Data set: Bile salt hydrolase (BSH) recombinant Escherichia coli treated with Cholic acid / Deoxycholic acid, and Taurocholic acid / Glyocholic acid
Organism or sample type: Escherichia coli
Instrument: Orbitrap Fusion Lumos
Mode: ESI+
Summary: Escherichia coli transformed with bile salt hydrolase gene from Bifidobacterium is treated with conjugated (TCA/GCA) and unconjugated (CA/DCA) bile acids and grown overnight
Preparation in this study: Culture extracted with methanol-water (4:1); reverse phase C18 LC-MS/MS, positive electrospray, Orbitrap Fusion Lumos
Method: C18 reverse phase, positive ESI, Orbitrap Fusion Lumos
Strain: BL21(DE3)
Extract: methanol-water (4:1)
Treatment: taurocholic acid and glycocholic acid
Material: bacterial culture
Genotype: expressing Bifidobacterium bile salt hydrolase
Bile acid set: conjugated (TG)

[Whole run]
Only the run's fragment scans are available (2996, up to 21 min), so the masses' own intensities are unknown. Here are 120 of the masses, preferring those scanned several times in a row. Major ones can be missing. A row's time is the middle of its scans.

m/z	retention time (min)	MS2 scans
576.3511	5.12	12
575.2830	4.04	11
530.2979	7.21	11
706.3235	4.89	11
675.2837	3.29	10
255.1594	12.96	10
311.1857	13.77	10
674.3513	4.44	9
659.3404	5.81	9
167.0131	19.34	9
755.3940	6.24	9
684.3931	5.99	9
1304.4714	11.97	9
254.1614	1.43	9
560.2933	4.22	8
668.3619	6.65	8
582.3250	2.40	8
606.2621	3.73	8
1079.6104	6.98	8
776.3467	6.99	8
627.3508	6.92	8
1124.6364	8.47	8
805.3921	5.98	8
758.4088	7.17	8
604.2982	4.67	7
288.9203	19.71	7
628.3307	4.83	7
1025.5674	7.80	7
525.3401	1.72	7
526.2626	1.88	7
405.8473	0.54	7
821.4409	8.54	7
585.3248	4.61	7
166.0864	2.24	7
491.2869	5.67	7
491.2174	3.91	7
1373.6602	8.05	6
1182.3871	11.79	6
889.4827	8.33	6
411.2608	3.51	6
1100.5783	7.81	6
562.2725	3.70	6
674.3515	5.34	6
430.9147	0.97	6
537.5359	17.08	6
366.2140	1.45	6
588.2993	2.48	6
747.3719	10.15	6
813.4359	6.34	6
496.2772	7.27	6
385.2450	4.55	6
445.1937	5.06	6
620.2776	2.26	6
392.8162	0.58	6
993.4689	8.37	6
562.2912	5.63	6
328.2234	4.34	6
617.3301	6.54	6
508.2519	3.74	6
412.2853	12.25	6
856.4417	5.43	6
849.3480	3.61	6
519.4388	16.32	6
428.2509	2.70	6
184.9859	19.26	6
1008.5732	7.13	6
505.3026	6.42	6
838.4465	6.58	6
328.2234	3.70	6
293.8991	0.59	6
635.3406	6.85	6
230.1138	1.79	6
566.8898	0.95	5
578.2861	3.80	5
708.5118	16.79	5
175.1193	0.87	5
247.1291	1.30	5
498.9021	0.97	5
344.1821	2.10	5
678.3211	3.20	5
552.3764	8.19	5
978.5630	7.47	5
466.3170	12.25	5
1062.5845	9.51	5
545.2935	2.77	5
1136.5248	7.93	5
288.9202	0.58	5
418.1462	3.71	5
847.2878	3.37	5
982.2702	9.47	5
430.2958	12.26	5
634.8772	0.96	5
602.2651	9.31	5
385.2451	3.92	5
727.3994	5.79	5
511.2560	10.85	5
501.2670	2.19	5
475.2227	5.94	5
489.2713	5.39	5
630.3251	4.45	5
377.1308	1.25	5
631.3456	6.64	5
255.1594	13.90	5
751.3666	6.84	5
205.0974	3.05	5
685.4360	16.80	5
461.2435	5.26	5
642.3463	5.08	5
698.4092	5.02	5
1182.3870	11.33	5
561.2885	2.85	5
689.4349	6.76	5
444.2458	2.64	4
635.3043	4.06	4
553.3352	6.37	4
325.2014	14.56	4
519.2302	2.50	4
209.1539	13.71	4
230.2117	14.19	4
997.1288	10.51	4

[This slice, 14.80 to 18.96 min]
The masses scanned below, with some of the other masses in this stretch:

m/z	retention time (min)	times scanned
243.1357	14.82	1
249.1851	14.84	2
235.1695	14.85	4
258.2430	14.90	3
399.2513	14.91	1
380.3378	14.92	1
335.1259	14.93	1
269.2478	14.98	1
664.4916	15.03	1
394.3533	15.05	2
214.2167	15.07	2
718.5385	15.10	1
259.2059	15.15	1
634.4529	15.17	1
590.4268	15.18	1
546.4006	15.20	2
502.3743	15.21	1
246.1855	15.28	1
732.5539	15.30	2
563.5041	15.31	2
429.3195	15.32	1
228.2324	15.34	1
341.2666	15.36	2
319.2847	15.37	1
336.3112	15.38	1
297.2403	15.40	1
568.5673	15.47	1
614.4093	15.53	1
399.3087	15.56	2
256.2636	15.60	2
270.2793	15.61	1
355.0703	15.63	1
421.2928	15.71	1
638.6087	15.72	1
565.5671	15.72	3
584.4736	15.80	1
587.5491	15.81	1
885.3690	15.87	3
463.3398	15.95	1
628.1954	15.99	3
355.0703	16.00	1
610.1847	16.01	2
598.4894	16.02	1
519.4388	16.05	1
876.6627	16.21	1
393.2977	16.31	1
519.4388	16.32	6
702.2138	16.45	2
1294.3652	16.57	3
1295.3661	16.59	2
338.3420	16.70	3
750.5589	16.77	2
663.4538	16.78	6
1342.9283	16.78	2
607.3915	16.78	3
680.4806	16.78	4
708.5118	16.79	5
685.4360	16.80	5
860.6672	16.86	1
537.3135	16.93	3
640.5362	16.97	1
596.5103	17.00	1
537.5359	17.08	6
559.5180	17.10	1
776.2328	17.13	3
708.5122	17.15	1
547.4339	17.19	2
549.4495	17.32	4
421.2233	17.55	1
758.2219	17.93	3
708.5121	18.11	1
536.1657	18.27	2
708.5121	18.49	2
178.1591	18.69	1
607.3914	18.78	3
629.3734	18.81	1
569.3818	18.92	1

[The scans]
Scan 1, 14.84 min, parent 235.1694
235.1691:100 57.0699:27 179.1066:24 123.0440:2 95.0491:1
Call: The ion is C15H23O2+. Confidence 1.00.

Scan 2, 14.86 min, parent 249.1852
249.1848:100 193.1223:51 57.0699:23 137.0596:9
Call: The ion is C16H25O2+. Confidence 1.00.

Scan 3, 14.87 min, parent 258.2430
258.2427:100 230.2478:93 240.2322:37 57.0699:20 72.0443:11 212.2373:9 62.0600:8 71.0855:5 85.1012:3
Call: C15H32NO2+; most likely C15H31NO2 as [M+H]+. No structure assigned. Confidence 0.93.
Possible structures for C15H31NO2 [M+H]+ (probability):
CCCCCCCCCCCCN(C=O)CCO (in silico), p=20%
none of these, p=80%

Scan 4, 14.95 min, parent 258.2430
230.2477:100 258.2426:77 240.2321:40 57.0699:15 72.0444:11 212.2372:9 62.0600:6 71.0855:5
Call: C15H32NO2+; most likely C15H31NO2 as [M+H]+. No structure assigned. Confidence 0.93.
Possible structures for C15H31NO2 [M+H]+ (probability):
CCCCCCCCCCCCN(C=O)CCO (in silico), p=20%
none of these, p=80%

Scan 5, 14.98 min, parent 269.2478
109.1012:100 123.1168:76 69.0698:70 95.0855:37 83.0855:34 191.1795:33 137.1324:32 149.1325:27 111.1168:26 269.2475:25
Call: C17H33O2+; most likely C17H32O2 as [M+H]+. No structure assigned. Confidence 0.85.
Possible structures for C17H32O2 [M+H]+ (probability):
CC(O)CC1C(C)(O)CCC2C(C)(C)CCCC21C, p=16%
none of these, p=84%

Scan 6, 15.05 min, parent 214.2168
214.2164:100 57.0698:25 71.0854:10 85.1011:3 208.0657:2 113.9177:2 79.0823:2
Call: The ion is C13H28NO+. Confidence 1.00.

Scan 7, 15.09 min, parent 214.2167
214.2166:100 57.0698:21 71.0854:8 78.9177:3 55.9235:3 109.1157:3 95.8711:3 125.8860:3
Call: The ion is C13H28NO+. Confidence 0.97.

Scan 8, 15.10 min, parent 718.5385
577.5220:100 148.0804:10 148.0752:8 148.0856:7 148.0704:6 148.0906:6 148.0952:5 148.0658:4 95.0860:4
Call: Level 3: PE 34:1 | C39H76NO8P | [M+H]+.

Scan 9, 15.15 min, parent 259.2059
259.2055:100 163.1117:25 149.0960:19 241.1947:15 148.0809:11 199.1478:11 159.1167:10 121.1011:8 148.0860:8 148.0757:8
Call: The ion is C18H27O+. Confidence 1.00.

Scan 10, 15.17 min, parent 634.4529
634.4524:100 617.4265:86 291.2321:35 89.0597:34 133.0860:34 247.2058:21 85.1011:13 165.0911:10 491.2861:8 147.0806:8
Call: [M+NH4]+ of C33H60O10: Nonoxynol-9, CCCCCCCCCc1ccc(OCCOCCOCCOCCOCCOCCOCCOCCOCCO)cc1, or an isomer much like it. Confidence 0.93.
Possible structures for C33H60O10 [M+NH4]+ (probability):
Nonoxynol-9, CCCCCCCCCc1ccc(OCCOCCOCCOCCOCCOCCOCCOCCOCCO)cc1, p=50%
CCC(C)CCC(CC)c1ccc(OCCOCCOCCOCCOCCOCCOCCOCCOCCO)cc1, p=7%
CCC(C)CC(C)(CC)c1ccc(OCCOCCOCCOCCOCCOCCOCCOCCOCCO)cc1, p=6%
CCCCCCC(C)(C)c1ccc(OCCOCCOCCOCCOCCOCCOCCOCCOCCO)cc1, p=5%
none of these, p=32%

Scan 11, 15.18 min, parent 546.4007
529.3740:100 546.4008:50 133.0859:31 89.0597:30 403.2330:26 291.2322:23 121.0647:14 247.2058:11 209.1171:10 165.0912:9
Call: C29H56NO8+; most likely C29H52O8 as [M+NH4]+. No structure assigned. Confidence 0.75.
Possible structures for C29H52O8 [M+NH4]+ (probability):
CCCCCCCCCc1ccc(OCCOCCOCCOCCOCCOCCOCCO)cc1, p=43%
none of these, p=57%

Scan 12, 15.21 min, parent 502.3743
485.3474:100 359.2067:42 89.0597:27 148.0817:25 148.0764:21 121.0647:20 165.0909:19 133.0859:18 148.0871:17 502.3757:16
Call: The ion is C27H52NO7+. Confidence 1.00.

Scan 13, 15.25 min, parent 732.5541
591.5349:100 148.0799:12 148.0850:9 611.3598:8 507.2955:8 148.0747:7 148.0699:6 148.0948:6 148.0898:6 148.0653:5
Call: Level 3: PE 35:1 | C40H78NO8P | [M+H]+.

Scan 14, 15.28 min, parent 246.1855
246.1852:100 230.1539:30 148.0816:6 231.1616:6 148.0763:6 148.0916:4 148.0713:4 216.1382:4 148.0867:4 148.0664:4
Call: The ion is C16H24NO+. Confidence 0.98.
Possible structures for C16H23NO [M+H]+ (probability):
CC1(C)CCN2CCC(C)(C)c3c(O)ccc1c32, p=21%
5,7-ditert-butyl-2-methyl-1,3-benzoxazole, Cc1nc2cc(C(C)(C)C)cc(C(C)(C)C)c2o1, p=15%
none of these, p=64%

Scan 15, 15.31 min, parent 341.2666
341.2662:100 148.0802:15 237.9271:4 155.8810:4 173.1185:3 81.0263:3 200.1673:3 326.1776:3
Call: The ion is C18H38NaO4+. This ion alone may not settle the call.

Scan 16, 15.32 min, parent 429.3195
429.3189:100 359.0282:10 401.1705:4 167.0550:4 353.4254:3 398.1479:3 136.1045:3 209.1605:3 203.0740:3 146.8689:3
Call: The ion is C22H46NaO6+. This ion alone may not settle the call.

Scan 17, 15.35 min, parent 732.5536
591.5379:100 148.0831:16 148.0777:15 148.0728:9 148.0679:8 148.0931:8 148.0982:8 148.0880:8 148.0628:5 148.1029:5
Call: Level 3: PE 35:1 | C40H78NO8P | [M+H]+.

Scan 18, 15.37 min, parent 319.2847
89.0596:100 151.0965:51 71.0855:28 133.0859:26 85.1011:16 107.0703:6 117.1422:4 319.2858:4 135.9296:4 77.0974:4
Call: Triethylene Glycol Monododecyl Ether, C18H38O4, [M+H]+, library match (level 2). SMILES CCCCCCCCCCCCOCCOCCOCCO Chain, branch and double-bond positions are not determined.

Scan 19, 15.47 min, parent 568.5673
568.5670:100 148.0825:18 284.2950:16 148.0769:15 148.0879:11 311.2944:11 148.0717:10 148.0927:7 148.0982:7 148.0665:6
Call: Tentative composition C36H74NO3+.

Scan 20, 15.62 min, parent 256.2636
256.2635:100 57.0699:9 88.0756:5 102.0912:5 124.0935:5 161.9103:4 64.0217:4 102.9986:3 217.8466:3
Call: C16H34NO+; most likely C16H33NO as [M+H]+. No structure assigned. Confidence 0.92.
Possible structures for C16H33NO [M+H]+ (probability):
4-Dodecylmorpholine, CCCCCCCCCCCCN1CCOCC1, p=49%
none of these, p=51%

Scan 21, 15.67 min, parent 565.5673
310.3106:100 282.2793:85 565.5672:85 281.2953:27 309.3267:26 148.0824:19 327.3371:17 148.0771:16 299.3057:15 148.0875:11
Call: [M+H]+ of C36H72N2O2; probably N-[2-(hexadecanoylamino)ethyl]octadecanamide, CCCCCCCCCCCCCCCCCC(=O)NCCNC(=O)CCCCCCCCCCCCCCC or a near isomer. Confidence 0.70.

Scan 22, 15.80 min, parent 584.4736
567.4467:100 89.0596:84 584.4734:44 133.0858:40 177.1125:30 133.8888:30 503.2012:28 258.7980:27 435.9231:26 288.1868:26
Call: Tentative composition C30H66NO9+. Confidence 0.51.
Possible structures for C30H62O9 [M+NH4]+ (probability):
CCCCCCCCCCCCCCOCCOCCOCCOCCOCCOCCOCCOCCO, p=43%
none of these, p=57%

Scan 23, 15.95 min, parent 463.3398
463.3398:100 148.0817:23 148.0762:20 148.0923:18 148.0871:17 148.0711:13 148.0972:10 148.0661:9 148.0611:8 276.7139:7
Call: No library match. Formula: undetermined.

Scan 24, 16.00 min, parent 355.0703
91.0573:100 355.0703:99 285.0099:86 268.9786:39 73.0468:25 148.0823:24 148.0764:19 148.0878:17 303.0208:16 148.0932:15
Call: Reads as siloxane background ion. Confidence 0.95.

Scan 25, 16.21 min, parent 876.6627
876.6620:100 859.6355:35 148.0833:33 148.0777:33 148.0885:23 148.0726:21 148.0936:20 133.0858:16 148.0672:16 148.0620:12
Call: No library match. Formula: undetermined. Precursor loses NH3 to 859.6355. Small ions: 133.0858 C6H13O3+. Commonly read as 133.0858 (polyethylene glycol unit), though other structures fit.

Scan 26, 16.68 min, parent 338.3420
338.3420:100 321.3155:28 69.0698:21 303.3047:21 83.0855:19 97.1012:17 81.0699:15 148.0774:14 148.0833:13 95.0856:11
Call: Lipid FA 22:1 amide (C22H43NO, [M+H]+); chains and positions are not fixed. Confidence 0.90.

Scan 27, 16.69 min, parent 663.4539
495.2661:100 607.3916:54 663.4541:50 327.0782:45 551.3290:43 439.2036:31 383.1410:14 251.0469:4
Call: Tris(2,4-di-tert-butylphenyl)phosphate, C42H63O4P, [M+H]+, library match (level 2). SMILES CC(C)(C)c1ccc(OP(=O)(Oc2ccc(C(C)(C)C)cc2C(C)(C)C)Oc2ccc(C(C)(C)C)cc2C(C)(C)C)c(C(C)(C)C)c1 Stereochemistry is not determined.

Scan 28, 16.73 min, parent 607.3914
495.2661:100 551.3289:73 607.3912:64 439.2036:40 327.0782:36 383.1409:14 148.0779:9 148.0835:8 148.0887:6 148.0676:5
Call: C38H56O4P+; most likely C38H55O4P as [M+H]+. No structure assigned. Confidence 0.94. Class: Organic phosphoric acids and derivatives.
Possible structures for C38H55O4P [M+H]+ (probability):
CC(C)(C)c1ccc(OP(=O)(Oc2ccc(C(C)(C)C)cc2C(C)(C)C)Oc2ccc(C(C)(C)C)cc2C(C)(C)C)cc1 (in silico), p=15%
(2-tert-butylphenyl) bis(2,4-ditert-butylphenyl) phosphate, CC(C)(C)c1ccc(OP(=O)(Oc2ccccc2C(C)(C)C)Oc2ccc(C(C)(C)C)cc2C(C)(C)C)c(C(C)(C)C)c1, p=14%
none of these, p=71%

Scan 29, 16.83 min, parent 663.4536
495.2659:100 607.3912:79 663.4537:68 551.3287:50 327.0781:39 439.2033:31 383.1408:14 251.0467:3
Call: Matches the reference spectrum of Tris(2,4-di-tert-butylphenyl)phosphate. Formula C42H63O4P, ion [M+H]+, structure CC(C)(C)c1ccc(OP(=O)(Oc2ccc(C(C)(C)C)cc2C(C)(C)C)Oc2ccc(C(C)(C)C)cc2C(C)(C)C)c(C(C)(C)C)c1.

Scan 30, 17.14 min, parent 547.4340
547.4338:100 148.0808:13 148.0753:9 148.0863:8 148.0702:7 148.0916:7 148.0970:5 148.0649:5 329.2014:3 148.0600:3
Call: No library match. Formula: undetermined.

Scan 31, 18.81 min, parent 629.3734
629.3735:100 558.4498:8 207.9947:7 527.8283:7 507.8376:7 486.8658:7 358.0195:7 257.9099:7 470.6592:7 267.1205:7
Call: The ion is C38H55NaO4P+. This ion alone may not settle the call.

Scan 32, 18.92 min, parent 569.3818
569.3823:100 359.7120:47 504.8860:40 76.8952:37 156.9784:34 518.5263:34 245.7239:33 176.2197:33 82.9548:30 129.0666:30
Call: The ion is C33H54NaO6+. This ion alone may not settle the call. Much of the strong signal is not assigned to this ion.

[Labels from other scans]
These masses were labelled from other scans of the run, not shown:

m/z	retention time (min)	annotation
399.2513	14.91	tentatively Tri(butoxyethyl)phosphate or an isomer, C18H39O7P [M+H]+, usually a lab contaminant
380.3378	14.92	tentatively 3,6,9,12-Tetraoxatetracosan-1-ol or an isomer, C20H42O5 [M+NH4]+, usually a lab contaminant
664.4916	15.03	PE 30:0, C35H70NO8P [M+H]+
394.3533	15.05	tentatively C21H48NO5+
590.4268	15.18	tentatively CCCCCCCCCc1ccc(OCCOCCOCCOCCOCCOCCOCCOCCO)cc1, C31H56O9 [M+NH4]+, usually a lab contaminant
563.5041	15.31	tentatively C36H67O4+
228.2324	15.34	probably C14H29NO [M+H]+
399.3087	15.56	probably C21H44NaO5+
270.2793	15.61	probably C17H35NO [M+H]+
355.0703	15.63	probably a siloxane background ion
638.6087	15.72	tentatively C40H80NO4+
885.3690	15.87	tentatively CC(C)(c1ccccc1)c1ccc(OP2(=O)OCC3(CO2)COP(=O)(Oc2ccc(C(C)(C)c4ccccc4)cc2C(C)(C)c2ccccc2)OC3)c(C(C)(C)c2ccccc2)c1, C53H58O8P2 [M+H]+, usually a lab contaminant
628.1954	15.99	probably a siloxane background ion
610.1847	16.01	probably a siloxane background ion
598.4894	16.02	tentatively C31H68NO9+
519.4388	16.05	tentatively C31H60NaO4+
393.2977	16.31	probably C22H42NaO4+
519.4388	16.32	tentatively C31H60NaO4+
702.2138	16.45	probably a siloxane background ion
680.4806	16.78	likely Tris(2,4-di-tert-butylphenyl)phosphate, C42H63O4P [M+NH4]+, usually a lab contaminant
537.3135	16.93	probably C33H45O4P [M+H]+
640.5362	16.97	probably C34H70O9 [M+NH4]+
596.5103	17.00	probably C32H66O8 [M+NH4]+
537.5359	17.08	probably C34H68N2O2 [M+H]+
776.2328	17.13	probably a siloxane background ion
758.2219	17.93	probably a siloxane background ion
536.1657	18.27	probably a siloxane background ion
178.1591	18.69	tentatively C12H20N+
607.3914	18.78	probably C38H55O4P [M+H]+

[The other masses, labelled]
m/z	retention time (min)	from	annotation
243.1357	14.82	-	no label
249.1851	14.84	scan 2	C16H25O2+
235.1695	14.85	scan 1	C15H23O2+
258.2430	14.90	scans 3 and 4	probably C15H31NO2 [M+H]+
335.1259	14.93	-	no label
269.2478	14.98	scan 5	probably C17H32O2 [M+H]+
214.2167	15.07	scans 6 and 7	C13H28NO+
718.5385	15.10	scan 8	PE 34:1, C39H76NO8P [M+H]+
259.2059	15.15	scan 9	C18H27O+
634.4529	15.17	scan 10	Nonoxynol-9 or an isomer, C33H60O10 [M+NH4]+, usually a lab contaminant
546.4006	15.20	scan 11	probably C29H52O8 [M+NH4]+, in a PEG-type series, so probably a contaminant
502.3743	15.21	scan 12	C27H52NO7+, in a PEG-type series, so probably a contaminant
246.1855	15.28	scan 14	C16H24NO+
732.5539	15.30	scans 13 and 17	PE 35:1, C40H78NO8P [M+H]+
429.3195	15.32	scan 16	probably C22H46NaO6+
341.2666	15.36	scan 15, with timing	probably [M+Na]+ of the molecule that gives 319.2847 (putatively Triethylene Glycol Monododecyl Ether or an isomer), usually a lab contaminant
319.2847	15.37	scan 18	putatively Triethylene Glycol Monododecyl Ether or an isomer, C18H38O4 [M+H]+, usually a lab contaminant
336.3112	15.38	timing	probably [M+NH4]+ of the molecule that gives 319.2847 (putatively Triethylene Glycol Monododecyl Ether or an isomer), usually a lab contaminant
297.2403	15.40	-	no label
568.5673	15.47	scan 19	tentatively C36H74NO3+
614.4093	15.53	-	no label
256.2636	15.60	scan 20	probably C16H33NO [M+H]+
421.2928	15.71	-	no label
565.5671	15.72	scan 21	likely N-[2-(hexadecanoylamino)ethyl]octadecanamide or an isomer, C36H72N2O2 [M+H]+, usually a lab contaminant
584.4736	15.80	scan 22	tentatively C30H66NO9+
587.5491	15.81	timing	probably [M+Na]+ of the molecule that gives 565.5671 (likely N-[2-(hexadecanoylamino)ethyl]octadecanamide or an isomer), usually a lab contaminant
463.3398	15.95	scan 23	no label
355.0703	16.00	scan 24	probably a siloxane background ion
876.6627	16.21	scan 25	no label
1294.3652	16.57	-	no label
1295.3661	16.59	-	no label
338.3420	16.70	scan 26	FA 22:1 amide, C22H43NO [M+H]+, usually a lab contaminant
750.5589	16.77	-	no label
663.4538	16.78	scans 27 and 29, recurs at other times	putatively Tris(2,4-di-tert-butylphenyl)phosphate, C42H63O4P [M+H]+, usually a lab contaminant (perhaps background, or a peak's tail)
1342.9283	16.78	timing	probably [2M+NH4]+ of the molecule that gives 680.4806 (likely Tris(2,4-di-tert-butylphenyl)phosphate), usually a lab contaminant
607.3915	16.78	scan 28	probably C38H55O4P [M+H]+
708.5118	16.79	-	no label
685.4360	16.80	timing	probably [M+Na]+ of the molecule that gives 680.4806 (likely Tris(2,4-di-tert-butylphenyl)phosphate), usually a lab contaminant
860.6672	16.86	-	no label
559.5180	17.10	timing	probably [M+Na]+ of the molecule that gives 537.5359 (C34H68N2O2)
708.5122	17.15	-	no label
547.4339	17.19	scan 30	no label
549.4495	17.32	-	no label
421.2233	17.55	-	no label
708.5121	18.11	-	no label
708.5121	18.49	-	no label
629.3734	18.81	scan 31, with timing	probably [M+Na]+ of the molecule that gives 607.3914 (C38H55O4P)
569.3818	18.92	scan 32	probably C33H54NaO6+ (the spectrum may be mixed)

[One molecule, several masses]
- At 15.37 min, 3 masses probably come from one molecule, putatively Triethylene Glycol Monododecyl Ether or an isomer (C18H38O4), usually a lab contaminant: 319.2847 [M+H]+, 341.2666 [M+Na]+ and 336.3112 [M+NH4]+.
- At 15.72 min, 2 masses probably come from one molecule, likely N-[2-(hexadecanoylamino)ethyl]octadecanamide or an isomer (C36H72N2O2), usually a lab contaminant: 565.5671 [M+H]+ and 587.5491 [M+Na]+.
- At 16.78 min, 3 masses probably come from one molecule, likely Tris(2,4-di-tert-butylphenyl)phosphate (C42H63O4P), usually a lab contaminant: 680.4806 [M+NH4]+, 685.4360 [M+Na]+ and 1342.9283 [2M+NH4]+.
- At 17.08 min, 2 masses probably come from one molecule, C34H68N2O2: 537.5359 [M+H]+ and 559.5180 [M+Na]+.
- At 18.78 min, 2 masses probably come from one molecule, C38H55O4P: 607.3914 [M+H]+ and 629.3734 [M+Na]+.